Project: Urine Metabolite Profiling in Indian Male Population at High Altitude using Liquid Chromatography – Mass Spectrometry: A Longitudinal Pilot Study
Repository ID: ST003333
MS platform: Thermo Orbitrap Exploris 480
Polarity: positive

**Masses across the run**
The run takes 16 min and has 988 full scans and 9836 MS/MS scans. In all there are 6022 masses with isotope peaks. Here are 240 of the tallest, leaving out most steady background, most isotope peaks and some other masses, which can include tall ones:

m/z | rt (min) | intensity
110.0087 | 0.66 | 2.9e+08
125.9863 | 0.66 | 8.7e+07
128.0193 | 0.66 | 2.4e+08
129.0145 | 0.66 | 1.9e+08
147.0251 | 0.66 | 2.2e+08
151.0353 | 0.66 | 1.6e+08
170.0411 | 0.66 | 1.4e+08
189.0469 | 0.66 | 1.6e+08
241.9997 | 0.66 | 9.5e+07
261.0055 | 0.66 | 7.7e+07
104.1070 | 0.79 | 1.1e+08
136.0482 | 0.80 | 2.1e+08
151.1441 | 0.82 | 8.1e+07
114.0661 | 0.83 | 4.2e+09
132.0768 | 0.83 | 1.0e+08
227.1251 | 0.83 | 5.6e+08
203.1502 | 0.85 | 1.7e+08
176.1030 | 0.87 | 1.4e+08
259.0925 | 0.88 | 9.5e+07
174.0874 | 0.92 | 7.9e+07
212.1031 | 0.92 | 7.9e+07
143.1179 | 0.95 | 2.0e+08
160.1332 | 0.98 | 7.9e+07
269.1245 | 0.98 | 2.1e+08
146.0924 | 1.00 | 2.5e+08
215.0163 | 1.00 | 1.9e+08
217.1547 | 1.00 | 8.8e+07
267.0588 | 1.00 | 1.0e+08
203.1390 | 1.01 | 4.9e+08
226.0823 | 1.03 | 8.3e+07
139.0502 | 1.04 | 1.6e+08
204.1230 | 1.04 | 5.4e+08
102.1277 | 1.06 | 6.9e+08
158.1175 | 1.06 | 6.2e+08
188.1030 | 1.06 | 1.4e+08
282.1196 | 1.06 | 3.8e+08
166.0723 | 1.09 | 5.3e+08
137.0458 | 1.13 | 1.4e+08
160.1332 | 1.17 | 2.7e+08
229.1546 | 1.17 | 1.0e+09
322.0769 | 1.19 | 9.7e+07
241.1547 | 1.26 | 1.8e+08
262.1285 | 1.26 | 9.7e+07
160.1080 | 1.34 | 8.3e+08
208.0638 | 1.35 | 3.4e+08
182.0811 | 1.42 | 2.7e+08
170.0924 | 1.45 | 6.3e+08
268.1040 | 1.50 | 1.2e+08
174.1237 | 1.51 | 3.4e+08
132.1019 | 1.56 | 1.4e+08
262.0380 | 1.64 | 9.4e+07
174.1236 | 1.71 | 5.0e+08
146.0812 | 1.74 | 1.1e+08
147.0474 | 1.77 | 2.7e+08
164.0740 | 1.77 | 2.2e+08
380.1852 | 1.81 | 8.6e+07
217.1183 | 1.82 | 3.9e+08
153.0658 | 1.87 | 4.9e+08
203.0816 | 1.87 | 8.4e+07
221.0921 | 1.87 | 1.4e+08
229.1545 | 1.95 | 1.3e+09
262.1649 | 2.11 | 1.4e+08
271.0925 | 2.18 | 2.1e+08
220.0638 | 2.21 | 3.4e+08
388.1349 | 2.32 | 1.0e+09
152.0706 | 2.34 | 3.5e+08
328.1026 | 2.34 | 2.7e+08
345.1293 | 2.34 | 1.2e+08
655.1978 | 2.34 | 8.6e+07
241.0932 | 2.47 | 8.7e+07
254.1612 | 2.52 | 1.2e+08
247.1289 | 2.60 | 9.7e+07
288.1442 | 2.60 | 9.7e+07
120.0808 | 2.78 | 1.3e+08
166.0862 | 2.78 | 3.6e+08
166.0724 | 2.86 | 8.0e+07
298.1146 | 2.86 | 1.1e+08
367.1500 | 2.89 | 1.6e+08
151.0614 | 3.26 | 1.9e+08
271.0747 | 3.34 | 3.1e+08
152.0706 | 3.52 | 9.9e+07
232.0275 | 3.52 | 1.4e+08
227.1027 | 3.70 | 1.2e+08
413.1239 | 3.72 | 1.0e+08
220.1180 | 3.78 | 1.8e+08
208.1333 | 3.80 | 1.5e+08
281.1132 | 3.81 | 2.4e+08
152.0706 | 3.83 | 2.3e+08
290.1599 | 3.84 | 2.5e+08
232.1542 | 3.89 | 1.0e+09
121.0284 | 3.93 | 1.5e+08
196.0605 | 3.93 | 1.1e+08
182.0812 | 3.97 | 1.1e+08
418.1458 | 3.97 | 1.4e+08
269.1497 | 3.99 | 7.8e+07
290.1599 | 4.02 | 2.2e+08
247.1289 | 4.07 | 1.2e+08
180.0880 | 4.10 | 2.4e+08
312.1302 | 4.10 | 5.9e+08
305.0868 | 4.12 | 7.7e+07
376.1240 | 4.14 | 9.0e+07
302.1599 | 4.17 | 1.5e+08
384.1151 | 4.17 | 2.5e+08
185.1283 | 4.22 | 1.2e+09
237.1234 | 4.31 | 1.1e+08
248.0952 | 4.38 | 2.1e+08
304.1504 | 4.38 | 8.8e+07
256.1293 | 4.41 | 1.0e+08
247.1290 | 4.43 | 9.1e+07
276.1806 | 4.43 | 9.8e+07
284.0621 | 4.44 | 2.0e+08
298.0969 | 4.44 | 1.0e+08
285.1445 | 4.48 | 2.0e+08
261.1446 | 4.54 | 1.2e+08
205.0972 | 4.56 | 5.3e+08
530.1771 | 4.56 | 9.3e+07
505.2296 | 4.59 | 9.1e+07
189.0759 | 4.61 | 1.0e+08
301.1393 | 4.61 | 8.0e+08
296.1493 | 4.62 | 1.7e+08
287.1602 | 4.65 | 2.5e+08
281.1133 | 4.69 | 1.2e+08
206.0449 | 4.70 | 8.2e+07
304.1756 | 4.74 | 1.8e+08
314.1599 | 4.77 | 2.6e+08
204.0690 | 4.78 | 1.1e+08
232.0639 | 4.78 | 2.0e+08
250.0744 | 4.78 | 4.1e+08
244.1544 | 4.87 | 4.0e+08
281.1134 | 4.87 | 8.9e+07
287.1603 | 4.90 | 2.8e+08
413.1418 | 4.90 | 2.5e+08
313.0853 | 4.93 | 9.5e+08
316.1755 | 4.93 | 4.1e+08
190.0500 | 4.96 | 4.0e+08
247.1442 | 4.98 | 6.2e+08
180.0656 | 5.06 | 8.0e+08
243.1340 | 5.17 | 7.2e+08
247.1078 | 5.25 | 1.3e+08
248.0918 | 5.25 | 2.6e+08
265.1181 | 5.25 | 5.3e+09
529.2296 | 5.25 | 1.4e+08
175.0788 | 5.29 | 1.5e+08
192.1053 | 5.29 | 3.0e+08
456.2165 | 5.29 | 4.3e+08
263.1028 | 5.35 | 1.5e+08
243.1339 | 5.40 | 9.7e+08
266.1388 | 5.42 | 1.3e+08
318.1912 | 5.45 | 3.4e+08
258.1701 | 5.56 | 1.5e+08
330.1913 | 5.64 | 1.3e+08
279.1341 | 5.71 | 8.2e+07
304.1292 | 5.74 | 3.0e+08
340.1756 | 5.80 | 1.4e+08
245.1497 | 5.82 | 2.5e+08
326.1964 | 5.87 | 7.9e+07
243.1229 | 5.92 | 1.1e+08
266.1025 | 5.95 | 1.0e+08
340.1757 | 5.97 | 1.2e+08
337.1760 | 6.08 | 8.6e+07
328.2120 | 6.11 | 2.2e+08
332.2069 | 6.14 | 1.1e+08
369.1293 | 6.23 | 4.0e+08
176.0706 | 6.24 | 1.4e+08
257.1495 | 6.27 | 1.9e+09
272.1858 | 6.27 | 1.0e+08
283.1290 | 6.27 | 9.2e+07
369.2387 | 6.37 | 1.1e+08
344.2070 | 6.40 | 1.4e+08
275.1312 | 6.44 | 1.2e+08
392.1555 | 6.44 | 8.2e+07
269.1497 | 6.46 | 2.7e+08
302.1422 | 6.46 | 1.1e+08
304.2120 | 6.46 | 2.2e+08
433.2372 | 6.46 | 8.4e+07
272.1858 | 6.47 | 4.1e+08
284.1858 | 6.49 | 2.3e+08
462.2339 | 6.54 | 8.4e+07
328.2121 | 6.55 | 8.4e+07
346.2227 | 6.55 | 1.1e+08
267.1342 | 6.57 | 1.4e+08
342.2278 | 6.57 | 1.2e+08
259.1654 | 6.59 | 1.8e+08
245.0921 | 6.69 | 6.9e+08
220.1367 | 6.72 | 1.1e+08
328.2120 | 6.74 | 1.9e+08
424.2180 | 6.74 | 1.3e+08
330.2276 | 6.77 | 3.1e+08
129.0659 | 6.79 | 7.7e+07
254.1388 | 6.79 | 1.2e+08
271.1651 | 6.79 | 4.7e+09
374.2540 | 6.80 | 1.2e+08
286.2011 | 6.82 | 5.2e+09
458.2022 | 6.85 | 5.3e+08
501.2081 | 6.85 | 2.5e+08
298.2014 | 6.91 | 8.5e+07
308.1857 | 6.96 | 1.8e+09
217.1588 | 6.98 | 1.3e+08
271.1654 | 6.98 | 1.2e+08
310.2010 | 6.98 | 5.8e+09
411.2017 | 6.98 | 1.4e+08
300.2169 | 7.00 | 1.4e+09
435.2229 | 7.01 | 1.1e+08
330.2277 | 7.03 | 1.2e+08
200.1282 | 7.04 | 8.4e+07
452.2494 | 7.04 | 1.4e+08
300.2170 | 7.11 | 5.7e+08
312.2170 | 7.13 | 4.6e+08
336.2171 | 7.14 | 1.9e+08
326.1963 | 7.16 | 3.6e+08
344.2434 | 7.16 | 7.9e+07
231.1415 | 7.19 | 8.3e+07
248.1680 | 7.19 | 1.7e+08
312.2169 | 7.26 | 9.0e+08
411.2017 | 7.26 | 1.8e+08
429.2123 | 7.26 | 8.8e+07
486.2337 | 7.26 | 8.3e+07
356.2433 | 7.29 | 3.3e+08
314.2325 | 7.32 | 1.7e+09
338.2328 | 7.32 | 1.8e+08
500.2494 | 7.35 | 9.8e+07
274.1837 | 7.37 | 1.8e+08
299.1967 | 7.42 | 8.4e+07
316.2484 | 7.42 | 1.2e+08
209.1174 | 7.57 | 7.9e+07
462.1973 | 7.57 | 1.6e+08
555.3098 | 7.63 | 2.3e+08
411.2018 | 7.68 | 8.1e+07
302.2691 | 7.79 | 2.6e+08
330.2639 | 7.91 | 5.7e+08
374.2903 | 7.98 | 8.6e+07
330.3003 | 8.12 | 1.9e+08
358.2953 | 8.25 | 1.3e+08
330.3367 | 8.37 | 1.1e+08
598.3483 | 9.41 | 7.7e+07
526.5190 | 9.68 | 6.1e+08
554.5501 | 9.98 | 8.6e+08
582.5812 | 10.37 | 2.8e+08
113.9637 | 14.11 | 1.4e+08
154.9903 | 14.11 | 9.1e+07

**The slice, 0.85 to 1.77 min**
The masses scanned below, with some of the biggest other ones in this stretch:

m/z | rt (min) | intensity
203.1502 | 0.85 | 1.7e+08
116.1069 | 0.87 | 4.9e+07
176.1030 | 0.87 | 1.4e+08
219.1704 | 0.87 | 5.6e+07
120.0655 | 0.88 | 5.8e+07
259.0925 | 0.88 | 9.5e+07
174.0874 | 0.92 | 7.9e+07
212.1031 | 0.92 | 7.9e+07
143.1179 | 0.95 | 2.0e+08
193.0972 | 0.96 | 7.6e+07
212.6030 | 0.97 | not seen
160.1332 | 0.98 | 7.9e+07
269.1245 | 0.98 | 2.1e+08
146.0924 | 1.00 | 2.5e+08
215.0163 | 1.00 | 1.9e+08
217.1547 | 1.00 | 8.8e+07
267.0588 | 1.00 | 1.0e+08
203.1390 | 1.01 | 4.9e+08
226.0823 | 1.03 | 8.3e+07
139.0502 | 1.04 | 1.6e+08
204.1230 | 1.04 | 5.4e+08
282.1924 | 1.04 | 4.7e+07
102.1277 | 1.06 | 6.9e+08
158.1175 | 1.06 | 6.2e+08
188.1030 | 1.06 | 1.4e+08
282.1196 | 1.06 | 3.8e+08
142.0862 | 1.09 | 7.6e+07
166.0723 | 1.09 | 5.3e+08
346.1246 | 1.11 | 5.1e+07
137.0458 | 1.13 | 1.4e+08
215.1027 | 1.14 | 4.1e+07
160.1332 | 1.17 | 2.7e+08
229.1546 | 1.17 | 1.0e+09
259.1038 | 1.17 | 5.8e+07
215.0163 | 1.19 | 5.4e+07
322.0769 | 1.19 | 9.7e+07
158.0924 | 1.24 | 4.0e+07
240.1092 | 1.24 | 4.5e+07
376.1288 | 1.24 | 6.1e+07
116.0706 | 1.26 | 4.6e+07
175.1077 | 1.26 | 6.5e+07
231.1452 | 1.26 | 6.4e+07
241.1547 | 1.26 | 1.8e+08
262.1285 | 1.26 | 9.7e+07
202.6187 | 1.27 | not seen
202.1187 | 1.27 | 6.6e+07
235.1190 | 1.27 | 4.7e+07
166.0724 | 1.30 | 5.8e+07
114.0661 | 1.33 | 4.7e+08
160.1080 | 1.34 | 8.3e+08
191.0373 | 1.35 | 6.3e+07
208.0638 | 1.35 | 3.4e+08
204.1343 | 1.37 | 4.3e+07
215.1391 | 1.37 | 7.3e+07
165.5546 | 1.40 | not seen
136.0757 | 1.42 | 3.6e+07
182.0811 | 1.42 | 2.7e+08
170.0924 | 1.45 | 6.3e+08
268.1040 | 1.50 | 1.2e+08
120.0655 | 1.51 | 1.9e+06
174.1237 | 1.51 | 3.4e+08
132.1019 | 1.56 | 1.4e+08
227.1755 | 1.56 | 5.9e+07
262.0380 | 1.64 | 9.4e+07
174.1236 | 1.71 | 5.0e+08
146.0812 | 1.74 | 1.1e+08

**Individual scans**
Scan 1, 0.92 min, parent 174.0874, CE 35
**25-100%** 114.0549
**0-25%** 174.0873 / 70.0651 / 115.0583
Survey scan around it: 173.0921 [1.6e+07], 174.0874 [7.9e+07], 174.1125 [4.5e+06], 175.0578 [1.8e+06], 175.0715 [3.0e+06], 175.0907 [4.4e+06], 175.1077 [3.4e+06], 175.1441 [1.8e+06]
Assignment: Tentatively 2-oxoarginine, N=C(N)NCCCC(=O)C(=O)O (C6H11N3O3, [M+H]+). Likely class: Carboxylic acids and derivatives.
Peak formulas, by exact mass:
174.0873 C6H12N3O3+ (precursor)
114.0549 C5H8NO2+
70.0651 C4H8N+
Ranked candidates for C6H11N3O3 [M+H]+:
2-oxoarginine, N=C(N)NCCCC(=O)C(=O)O: 0.70
none of these: 0.30

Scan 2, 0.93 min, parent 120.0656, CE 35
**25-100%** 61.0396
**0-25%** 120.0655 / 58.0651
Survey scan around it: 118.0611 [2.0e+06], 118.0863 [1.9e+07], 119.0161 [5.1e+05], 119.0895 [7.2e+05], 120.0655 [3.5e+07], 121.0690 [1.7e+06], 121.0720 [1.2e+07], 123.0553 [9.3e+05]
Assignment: Ion formula probably C4H10NO3+. Some main peaks are unassigned, so the spectrum may be mixed.

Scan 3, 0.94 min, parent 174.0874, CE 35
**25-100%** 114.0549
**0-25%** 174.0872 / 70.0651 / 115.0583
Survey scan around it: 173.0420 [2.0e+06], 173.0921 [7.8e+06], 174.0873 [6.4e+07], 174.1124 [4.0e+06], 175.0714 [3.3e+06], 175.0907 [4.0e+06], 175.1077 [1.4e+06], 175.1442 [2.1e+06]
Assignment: Tentatively 2-oxoarginine, N=C(N)NCCCC(=O)C(=O)O (C6H11N3O3, [M+H]+). Likely class: Carboxylic acids and derivatives.
Peak formulas, by exact mass:
174.0872 C6H12N3O3+ (precursor)
114.0549 C5H8NO2+
70.0651 C4H8N+
Ranked candidates for C6H11N3O3 [M+H]+:
2-oxoarginine, N=C(N)NCCCC(=O)C(=O)O: 0.69
none of these: 0.31

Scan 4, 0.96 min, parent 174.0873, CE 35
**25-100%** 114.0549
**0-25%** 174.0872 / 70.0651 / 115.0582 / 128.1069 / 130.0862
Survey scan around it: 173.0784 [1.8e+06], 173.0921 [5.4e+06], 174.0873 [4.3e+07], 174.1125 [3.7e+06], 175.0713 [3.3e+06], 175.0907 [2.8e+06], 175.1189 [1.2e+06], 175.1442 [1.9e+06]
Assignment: Tentatively 2-oxoarginine, N=C(N)NCCCC(=O)C(=O)O (C6H11N3O3, [M+H]+). Likely class: Carboxylic acids and derivatives.
Peak formulas, by exact mass:
174.0872 C6H12N3O3+ (precursor)
114.0549 C5H8NO2+
70.0651 C4H8N+
Ranked candidates for C6H11N3O3 [M+H]+:
2-oxoarginine, N=C(N)NCCCC(=O)C(=O)O: 0.68
none of these: 0.32

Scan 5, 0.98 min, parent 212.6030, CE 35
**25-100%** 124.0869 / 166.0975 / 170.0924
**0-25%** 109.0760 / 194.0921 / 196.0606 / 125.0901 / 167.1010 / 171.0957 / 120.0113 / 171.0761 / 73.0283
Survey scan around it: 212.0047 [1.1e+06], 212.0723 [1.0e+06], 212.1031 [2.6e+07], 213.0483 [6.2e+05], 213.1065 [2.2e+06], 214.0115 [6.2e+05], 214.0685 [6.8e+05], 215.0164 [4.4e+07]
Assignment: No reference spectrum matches. Formula: undetermined.

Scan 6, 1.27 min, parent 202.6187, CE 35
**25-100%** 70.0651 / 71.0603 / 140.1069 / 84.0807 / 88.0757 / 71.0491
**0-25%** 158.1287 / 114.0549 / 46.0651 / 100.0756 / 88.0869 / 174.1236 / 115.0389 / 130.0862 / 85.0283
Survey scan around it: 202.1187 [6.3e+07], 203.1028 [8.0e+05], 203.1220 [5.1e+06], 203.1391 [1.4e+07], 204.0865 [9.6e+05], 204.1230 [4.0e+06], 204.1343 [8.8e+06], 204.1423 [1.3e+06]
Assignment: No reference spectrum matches. Formula: undetermined.

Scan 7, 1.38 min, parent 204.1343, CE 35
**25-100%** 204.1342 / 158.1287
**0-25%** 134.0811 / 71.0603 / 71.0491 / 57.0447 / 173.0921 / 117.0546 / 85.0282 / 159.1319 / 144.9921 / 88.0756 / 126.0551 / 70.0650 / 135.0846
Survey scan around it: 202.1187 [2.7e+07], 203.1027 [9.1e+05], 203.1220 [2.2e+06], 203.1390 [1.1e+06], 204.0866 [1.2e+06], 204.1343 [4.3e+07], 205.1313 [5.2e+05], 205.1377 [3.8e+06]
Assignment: C8H18N3O3+; most likely C8H17N3O3 as [M+H]+. No structure assigned.
Peak formulas, by exact mass:
204.1342 C8H18N3O3+ (precursor)
173.0921 C7H13N2O3+
158.1287 C7H16N3O+
134.0811 C5H12NO3+
126.0551 C6H8NO2+
117.0546 C5H9O3+
88.0756 C4H10NO+
85.0282 C4H5O2+
71.0603 C3H7N2+
71.0491 C4H7O+
70.0650 C4H8N+
57.0447 C2H5N2+
Ranked candidates for C8H17N3O3 [M+H]+:
CN=C(NC)NCCCC(O)C(=O)O (in silico): 0.22
none of these: 0.78

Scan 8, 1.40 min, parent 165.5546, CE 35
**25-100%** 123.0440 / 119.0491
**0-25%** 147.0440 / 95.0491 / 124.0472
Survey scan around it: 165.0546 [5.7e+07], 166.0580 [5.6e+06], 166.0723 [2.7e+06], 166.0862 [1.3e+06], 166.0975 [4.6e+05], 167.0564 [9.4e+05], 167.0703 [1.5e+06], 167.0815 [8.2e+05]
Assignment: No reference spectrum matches. Formula: undetermined.

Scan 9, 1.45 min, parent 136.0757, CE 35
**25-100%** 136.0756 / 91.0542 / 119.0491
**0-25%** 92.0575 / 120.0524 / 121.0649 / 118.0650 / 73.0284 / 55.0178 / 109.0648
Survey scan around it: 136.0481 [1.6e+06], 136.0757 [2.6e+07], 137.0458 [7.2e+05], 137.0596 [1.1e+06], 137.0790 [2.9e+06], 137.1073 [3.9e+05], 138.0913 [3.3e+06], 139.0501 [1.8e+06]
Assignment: Composition C8H10NO+; not identified further. May be an in-source fragment.
Peak formulas, by exact mass:
136.0756 C8H10NO+ (precursor)
119.0491 C8H7O+
118.0650 C8H8N+
91.0542 C7H7+

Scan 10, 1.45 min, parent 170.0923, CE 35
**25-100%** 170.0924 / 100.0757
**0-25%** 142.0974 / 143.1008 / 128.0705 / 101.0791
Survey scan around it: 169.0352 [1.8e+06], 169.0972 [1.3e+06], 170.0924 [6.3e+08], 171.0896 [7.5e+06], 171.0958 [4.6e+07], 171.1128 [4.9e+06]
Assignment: C7H12N3O2+; most likely C7H11N3O2 as [M+H]+. No structure assigned.
Peak formulas, by exact mass:
170.0924 C7H12N3O2+ (precursor)
142.0974 C6H12N3O+
128.0705 C6H10NO2+
100.0757 C5H10NO+

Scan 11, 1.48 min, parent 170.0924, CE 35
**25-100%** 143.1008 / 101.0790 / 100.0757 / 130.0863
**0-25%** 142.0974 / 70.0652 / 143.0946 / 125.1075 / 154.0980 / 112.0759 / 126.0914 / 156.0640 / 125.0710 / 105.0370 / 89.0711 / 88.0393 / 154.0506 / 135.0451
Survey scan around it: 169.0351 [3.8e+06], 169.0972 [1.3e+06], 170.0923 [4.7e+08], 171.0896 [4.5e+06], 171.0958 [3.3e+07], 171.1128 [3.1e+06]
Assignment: Ion formula probably C7H12N3O2+. Some main peaks are unassigned, so the spectrum may be mixed.

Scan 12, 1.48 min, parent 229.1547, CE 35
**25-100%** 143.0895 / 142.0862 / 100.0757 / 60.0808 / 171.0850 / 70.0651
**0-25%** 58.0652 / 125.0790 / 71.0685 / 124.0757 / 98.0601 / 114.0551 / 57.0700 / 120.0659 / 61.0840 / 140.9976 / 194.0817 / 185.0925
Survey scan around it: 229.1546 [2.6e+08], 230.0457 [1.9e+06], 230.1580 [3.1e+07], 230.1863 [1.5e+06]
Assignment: Ion formula probably C11H21N2O3+.
Peak formulas, by exact mass:
185.0925 C8H13N2O3+
142.0862 C7H12NO2+
124.0757 C7H10NO+
120.0659 C4H10NO3+
114.0551 C5H8NO2+
100.0757 C5H10NO+
98.0601 C5H8NO+
70.0651 C4H8N+
60.0808 C3H10N+
58.0652 C3H8N+
57.0700 C4H9+
Ranked candidates:
Tmap, CC(C(=O)N1CCCC1C(=O)[O-])[N+](C)(C)C as [M]+: 0.17
C[N+](C)(C)CCC(=O)N1CCCC1C(=O)O as [M]+ (in silico): 0.09
none of these: 0.74

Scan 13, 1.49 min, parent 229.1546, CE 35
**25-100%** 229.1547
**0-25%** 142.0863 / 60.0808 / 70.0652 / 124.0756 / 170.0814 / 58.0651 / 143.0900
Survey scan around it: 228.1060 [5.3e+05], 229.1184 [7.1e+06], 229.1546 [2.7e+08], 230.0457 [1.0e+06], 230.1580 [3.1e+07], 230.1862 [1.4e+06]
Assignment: Likely Tmap, CC(C(=O)N1CCCC1C(=O)[O-])[N+](C)(C)C (C11H21N2O3, [M]+). Likely class: Carboxylic acids and derivatives.
Peak formulas, by exact mass:
229.1547 C11H21N2O3+ (precursor)
170.0814 C8H12NO3+
142.0863 C7H12NO2+
124.0756 C7H10NO+
70.0652 C4H8N+ pyrrolinium (proline/pyrrolidine immonium)
60.0808 C3H10N+ protonated trimethylamine
58.0651 C3H8N+
Ranked candidates for C11H20N2O3 [M]+:
Tmap, CC(C(=O)N1CCCC1C(=O)[O-])[N+](C)(C)C: 0.71
none of these: 0.29

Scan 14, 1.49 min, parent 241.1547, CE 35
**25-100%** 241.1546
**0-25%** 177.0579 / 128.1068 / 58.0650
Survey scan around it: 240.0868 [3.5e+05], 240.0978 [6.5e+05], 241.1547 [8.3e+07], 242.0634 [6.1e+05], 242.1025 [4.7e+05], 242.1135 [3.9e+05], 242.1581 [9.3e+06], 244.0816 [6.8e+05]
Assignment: Ion formula probably C12H21N2O3+.
Peak formulas, by exact mass:
241.1546 C12H21N2O3+ (precursor)
128.1068 C7H14NO+
58.0650 C3H8N+

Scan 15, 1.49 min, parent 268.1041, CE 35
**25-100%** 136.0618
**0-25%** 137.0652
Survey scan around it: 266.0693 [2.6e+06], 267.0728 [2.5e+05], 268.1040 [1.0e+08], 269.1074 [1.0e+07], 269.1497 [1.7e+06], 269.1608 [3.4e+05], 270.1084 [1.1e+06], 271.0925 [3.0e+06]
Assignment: Composition C10H14N5O4+; not identified further.
Peak formulas, by exact mass:
136.0618 C5H6N5+
Ranked candidates for C10H13N5O4 [M+H]+:
2-(hydroxymethyl)-5-(2-imino-1H-purin-9-yl)oxolane-3,4-diol, N=c1nc2c(c[nH]1)ncn2C1OC(CO)C(O)C1O: 0.19
Adenosine, Nc1ncnc2c1ncn2C1OC(CO)C(O)C1O: 0.07
2-(6-aminopurin-9-yl)oxane-3,4,5-triol, Nc1ncnc2c1ncn2C1OCC(O)C(O)C1O: 0.07
Nc1nncc2c1ncn2C1OC(CO)C(O)C1O: 0.05
2-(6-aminopurin-9-yl)-5-methoxyoxolane-3,4-diol, COC1OC(n2cnc3c(N)ncnc32)C(O)C1O: 0.03
none of these: 0.59

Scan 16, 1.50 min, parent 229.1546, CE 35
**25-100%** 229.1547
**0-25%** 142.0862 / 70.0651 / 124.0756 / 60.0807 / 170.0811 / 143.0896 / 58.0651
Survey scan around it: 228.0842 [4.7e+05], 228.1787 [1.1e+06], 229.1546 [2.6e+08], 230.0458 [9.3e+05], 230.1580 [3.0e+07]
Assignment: Likely Tmap, CC(C(=O)N1CCCC1C(=O)[O-])[N+](C)(C)C (C11H21N2O3, [M]+). Likely class: Carboxylic acids and derivatives.
Peak formulas, by exact mass:
229.1547 C11H21N2O3+ (precursor)
170.0811 C8H12NO3+
142.0862 C7H12NO2+
124.0756 C7H10NO+
70.0651 C4H8N+ pyrrolinium (proline/pyrrolidine immonium)
60.0807 C3H10N+ protonated trimethylamine
58.0651 C3H8N+
Ranked candidates for C11H20N2O3 [M]+:
Tmap, CC(C(=O)N1CCCC1C(=O)[O-])[N+](C)(C)C: 0.70
none of these: 0.30

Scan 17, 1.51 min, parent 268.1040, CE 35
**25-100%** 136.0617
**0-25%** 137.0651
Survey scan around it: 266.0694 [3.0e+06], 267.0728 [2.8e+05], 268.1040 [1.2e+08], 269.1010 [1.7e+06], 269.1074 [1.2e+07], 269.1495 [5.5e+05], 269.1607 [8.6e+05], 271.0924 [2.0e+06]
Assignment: Ion formula probably C10H14N5O4+.
Peak formulas, by exact mass:
136.0617 C5H6N5+
Ranked candidates for C10H13N5O4 [M+H]+:
2-(hydroxymethyl)-5-(2-imino-1H-purin-9-yl)oxolane-3,4-diol, N=c1nc2c(c[nH]1)ncn2C1OC(CO)C(O)C1O: 0.14
Adenosine, Nc1ncnc2c1ncn2C1OC(CO)C(O)C1O: 0.06
Nc1nncc2c1ncn2C1OC(CO)C(O)C1O: 0.03
none of these: 0.77

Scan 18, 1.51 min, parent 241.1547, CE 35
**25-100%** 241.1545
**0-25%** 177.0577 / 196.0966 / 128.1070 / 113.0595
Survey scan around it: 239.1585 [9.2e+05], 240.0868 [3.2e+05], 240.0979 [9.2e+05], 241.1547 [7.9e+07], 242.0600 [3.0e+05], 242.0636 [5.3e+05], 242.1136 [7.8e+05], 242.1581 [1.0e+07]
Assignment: Composition C12H21N2O3+; not identified further. This scan alone may not settle the call.
Peak formulas, by exact mass:
241.1545 C12H21N2O3+ (precursor)
196.0966 C10H14NO3+
128.1070 C7H14NO+
113.0595 C6H9O2+

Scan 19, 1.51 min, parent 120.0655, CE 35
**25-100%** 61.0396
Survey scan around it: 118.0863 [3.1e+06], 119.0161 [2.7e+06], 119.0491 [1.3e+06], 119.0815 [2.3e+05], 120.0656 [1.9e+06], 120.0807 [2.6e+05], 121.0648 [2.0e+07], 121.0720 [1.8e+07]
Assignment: Ion formula probably C4H10NO3+. Some main peaks are unassigned, so the spectrum may be mixed.

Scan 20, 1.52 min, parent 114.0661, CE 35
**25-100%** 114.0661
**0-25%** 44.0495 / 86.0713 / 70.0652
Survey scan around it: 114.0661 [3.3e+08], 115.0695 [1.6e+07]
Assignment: C4H8N3O+; most likely C4H7N3O as [M+H]+. No structure assigned.
Peak formulas, by exact mass:
114.0661 C4H8N3O+ (precursor)
86.0713 C3H8N3+
44.0495 C2H6N+
Ranked candidates for C4H7N3O [M+H]+:
Creatinine, CN1CC(=O)NC1=N: 0.30
none of these: 0.70

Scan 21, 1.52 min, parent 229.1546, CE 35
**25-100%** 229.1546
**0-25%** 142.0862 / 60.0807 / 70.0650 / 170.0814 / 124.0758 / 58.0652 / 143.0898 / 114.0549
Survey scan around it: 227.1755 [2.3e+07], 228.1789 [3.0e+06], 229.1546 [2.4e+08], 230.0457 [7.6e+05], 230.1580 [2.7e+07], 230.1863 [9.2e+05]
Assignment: Likely Tmap, CC(C(=O)N1CCCC1C(=O)[O-])[N+](C)(C)C (C11H21N2O3, [M]+). Likely class: Carboxylic acids and derivatives.
Peak formulas, by exact mass:
229.1546 C11H21N2O3+ (precursor)
170.0814 C8H12NO3+
142.0862 C7H12NO2+
124.0758 C7H10NO+
114.0549 C5H8NO2+
70.0650 C4H8N+ pyrrolinium (proline/pyrrolidine immonium)
60.0807 C3H10N+ protonated trimethylamine
58.0652 C3H8N+
Ranked candidates for C11H20N2O3 [M]+:
Tmap, CC(C(=O)N1CCCC1C(=O)[O-])[N+](C)(C)C: 0.71
none of these: 0.29

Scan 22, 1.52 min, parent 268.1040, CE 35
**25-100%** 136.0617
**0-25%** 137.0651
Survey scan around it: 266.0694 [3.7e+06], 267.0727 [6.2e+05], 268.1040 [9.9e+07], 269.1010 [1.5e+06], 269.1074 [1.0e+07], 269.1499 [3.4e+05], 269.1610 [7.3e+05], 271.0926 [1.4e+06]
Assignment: Ion formula probably C10H14N5O4+.
Peak formulas, by exact mass:
136.0617 C5H6N5+
Ranked candidates for C10H13N5O4 [M+H]+:
2-(hydroxymethyl)-5-(2-imino-1H-purin-9-yl)oxolane-3,4-diol, N=c1nc2c(c[nH]1)ncn2C1OC(CO)C(O)C1O: 0.14
Adenosine, Nc1ncnc2c1ncn2C1OC(CO)C(O)C1O: 0.06
Nc1nncc2c1ncn2C1OC(CO)C(O)C1O: 0.03
none of these: 0.77

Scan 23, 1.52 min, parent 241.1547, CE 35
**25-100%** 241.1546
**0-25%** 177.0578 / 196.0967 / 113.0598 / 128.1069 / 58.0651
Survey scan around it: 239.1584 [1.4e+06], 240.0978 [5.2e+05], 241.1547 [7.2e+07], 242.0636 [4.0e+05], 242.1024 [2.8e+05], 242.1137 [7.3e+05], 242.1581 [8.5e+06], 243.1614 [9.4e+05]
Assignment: Composition C12H21N2O3+; not identified further. This scan alone may not settle the call.
Peak formulas, by exact mass:
241.1546 C12H21N2O3+ (precursor)
196.0967 C10H14NO3+
128.1069 C7H14NO+
113.0598 C6H9O2+
58.0651 C3H8N+

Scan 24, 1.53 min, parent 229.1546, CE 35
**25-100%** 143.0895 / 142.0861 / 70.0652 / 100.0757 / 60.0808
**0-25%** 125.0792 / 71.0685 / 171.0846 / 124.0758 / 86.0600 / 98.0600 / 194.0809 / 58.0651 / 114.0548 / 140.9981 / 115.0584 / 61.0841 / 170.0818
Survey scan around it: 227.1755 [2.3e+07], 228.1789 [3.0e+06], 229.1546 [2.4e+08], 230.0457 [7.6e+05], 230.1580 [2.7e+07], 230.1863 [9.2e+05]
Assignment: Ion formula probably C11H21N2O3+.
Peak formulas, by exact mass:
170.0818 C8H12NO3+
142.0861 C7H12NO2+
124.0758 C7H10NO+
114.0548 C5H8NO2+
100.0757 C5H10NO+
98.0600 C5H8NO+
86.0600 C4H8NO+
70.0652 C4H8N+
60.0808 C3H10N+
58.0651 C3H8N+
Ranked candidates:
Tmap, CC(C(=O)N1CCCC1C(=O)[O-])[N+](C)(C)C as [M]+: 0.17
C[N+](C)(C)CCC(=O)N1CCCC1C(=O)O as [M]+ (in silico): 0.09
none of these: 0.74

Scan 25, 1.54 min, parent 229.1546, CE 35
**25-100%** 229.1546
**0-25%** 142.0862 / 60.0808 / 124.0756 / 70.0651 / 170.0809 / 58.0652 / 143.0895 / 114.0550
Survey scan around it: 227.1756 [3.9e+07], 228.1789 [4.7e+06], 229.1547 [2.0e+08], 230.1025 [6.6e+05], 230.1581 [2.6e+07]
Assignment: Likely Tmap, CC(C(=O)N1CCCC1C(=O)[O-])[N+](C)(C)C (C11H21N2O3, [M]+).
Peak formulas, by exact mass:
229.1546 C11H21N2O3+ (precursor)
170.0809 C8H12NO3+
142.0862 C7H12NO2+
124.0756 C7H10NO+
114.0550 C5H8NO2+
70.0651 C4H8N+ pyrrolinium (proline/pyrrolidine immonium)
60.0808 C3H10N+ protonated trimethylamine
58.0652 C3H8N+
Ranked candidates for C11H20N2O3 [M]+:
Tmap, CC(C(=O)N1CCCC1C(=O)[O-])[N+](C)(C)C: 0.71
none of these: 0.29

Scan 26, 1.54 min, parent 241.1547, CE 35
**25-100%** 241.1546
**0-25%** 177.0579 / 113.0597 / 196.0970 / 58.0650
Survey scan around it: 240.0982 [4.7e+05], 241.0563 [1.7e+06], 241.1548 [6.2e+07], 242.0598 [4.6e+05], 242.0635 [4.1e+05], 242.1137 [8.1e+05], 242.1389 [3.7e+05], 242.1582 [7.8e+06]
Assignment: Ion formula probably C12H21N2O3+.
Peak formulas, by exact mass:
241.1546 C12H21N2O3+ (precursor)
196.0970 C10H14NO3+
113.0597 C6H9O2+
58.0650 C3H8N+

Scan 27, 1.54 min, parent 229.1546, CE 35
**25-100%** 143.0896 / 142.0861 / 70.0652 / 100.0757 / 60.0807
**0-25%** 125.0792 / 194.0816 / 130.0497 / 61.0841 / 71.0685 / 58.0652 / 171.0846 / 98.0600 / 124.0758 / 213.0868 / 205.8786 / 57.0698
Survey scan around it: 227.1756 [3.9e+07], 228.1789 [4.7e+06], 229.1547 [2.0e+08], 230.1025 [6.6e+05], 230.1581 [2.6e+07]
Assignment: Composition C11H21N2O3+; not identified further. Likely class: Carboxylic acids and derivatives.
Peak formulas, by exact mass:
142.0861 C7H12NO2+
130.0497 C5H8NO3+
124.0758 C7H10NO+
100.0757 C5H10NO+
98.0600 C5H8NO+
70.0652 C4H8N+
60.0807 C3H10N+
58.0652 C3H8N+
57.0698 C4H9+

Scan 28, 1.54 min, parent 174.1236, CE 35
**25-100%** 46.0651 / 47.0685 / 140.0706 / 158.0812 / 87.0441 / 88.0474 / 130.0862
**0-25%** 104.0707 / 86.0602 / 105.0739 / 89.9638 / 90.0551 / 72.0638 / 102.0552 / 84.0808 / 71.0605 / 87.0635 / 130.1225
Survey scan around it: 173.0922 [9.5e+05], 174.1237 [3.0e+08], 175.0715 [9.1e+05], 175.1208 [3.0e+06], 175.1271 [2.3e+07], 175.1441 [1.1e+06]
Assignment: C7H16N3O2+; most likely C7H15N3O2 as [M+H]+. No structure assigned.
Peak formulas, by exact mass:
130.0862 C6H12NO2+
104.0707 C4H10NO2+
102.0552 C4H8NO2+
90.0551 C3H8NO2+
87.0441 C4H7O2+
86.0602 C4H8NO+
84.0808 C5H10N+
71.0605 C3H7N2+
46.0651 C2H8N+

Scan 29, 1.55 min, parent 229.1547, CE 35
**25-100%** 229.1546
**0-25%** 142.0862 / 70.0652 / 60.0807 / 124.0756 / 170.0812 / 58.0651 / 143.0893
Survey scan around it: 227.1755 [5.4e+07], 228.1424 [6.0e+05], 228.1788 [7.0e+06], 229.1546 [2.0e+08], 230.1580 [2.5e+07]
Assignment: Likely Tmap, CC(C(=O)N1CCCC1C(=O)[O-])[N+](C)(C)C (C11H21N2O3, [M]+). Likely class: Carboxylic acids and derivatives.
Peak formulas, by exact mass:
229.1546 C11H21N2O3+ (precursor)
170.0812 C8H12NO3+
142.0862 C7H12NO2+
124.0756 C7H10NO+
70.0652 C4H8N+ pyrrolinium (proline/pyrrolidine immonium)
60.0807 C3H10N+ protonated trimethylamine
58.0651 C3H8N+
Ranked candidates for C11H20N2O3 [M]+:
Tmap, CC(C(=O)N1CCCC1C(=O)[O-])[N+](C)(C)C: 0.71
none of these: 0.29

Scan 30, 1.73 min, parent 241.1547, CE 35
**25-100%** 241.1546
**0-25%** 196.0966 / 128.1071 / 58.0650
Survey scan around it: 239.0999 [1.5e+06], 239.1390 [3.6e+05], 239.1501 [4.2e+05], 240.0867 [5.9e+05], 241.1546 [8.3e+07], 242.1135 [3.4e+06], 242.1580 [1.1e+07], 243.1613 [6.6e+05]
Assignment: Composition C12H21N2O3+; not identified further.
Peak formulas, by exact mass:
241.1546 C12H21N2O3+ (precursor)
196.0966 C10H14NO3+
128.1071 C7H14NO+
58.0650 C3H8N+

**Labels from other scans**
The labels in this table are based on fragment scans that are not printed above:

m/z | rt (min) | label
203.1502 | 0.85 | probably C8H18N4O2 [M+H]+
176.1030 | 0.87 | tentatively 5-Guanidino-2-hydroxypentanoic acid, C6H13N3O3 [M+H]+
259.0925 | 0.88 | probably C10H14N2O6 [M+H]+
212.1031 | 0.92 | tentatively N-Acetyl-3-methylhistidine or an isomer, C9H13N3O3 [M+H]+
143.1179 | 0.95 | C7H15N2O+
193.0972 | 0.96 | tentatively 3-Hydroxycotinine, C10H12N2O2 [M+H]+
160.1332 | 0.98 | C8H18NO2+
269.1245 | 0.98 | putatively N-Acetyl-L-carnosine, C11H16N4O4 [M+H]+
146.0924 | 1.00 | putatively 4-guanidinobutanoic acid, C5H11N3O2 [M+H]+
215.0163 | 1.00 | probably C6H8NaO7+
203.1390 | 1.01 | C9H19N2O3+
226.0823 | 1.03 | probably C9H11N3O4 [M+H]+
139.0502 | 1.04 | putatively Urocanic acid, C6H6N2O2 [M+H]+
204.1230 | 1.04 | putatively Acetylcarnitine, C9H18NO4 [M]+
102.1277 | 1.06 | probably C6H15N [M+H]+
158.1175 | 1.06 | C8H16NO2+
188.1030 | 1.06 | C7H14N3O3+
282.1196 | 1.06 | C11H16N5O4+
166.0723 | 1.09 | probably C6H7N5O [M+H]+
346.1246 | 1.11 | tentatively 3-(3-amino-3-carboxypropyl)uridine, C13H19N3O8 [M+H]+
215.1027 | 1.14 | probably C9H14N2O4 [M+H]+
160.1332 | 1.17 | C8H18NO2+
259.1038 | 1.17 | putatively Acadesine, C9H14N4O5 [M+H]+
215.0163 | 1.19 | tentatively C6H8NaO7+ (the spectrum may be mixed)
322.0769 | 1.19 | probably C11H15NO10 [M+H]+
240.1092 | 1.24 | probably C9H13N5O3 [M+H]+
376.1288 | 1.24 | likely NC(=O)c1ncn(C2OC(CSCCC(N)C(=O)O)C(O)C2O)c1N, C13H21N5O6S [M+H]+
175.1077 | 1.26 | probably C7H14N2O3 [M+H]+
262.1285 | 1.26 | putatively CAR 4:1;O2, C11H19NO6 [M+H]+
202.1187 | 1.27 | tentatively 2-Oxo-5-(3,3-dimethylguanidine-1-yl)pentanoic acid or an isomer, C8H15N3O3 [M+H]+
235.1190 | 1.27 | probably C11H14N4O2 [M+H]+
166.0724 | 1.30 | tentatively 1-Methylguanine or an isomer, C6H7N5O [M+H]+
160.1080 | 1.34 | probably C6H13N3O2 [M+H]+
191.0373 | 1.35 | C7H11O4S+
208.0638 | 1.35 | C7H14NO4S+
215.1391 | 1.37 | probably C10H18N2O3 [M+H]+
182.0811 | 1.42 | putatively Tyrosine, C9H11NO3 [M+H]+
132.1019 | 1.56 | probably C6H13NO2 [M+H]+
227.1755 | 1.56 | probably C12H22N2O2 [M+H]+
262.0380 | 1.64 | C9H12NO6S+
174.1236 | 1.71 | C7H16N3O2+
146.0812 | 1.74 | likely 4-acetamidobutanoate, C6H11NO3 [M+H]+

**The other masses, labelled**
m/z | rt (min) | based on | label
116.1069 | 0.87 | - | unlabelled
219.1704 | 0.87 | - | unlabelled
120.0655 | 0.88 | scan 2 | tentatively C4H10NO3+ (the spectrum may be mixed)
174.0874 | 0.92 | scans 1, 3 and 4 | tentatively 2-oxoarginine, C6H11N3O3 [M+H]+
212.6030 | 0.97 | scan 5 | unlabelled
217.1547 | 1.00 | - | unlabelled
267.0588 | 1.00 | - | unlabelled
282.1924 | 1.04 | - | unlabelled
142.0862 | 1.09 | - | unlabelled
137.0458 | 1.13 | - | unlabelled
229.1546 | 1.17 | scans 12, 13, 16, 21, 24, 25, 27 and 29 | likely Tmap, C11H21N2O3 [M]+
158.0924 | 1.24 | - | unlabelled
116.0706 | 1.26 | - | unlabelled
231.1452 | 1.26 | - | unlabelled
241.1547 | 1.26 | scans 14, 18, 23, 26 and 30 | tentatively C12H21N2O3+
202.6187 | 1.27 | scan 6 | unlabelled
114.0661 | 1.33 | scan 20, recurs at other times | probably C4H7N3O [M+H]+ (perhaps background, or a peak's tail)
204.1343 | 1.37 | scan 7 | probably C8H17N3O3 [M+H]+
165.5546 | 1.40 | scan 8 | unlabelled
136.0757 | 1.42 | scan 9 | C8H10NO+
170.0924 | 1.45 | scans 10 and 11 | probably C7H11N3O2 [M+H]+
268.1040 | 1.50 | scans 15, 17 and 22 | C10H14N5O4+
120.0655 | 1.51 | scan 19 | tentatively C4H10NO3+ (the spectrum may be mixed)
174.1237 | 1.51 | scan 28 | probably C7H15N3O2 [M+H]+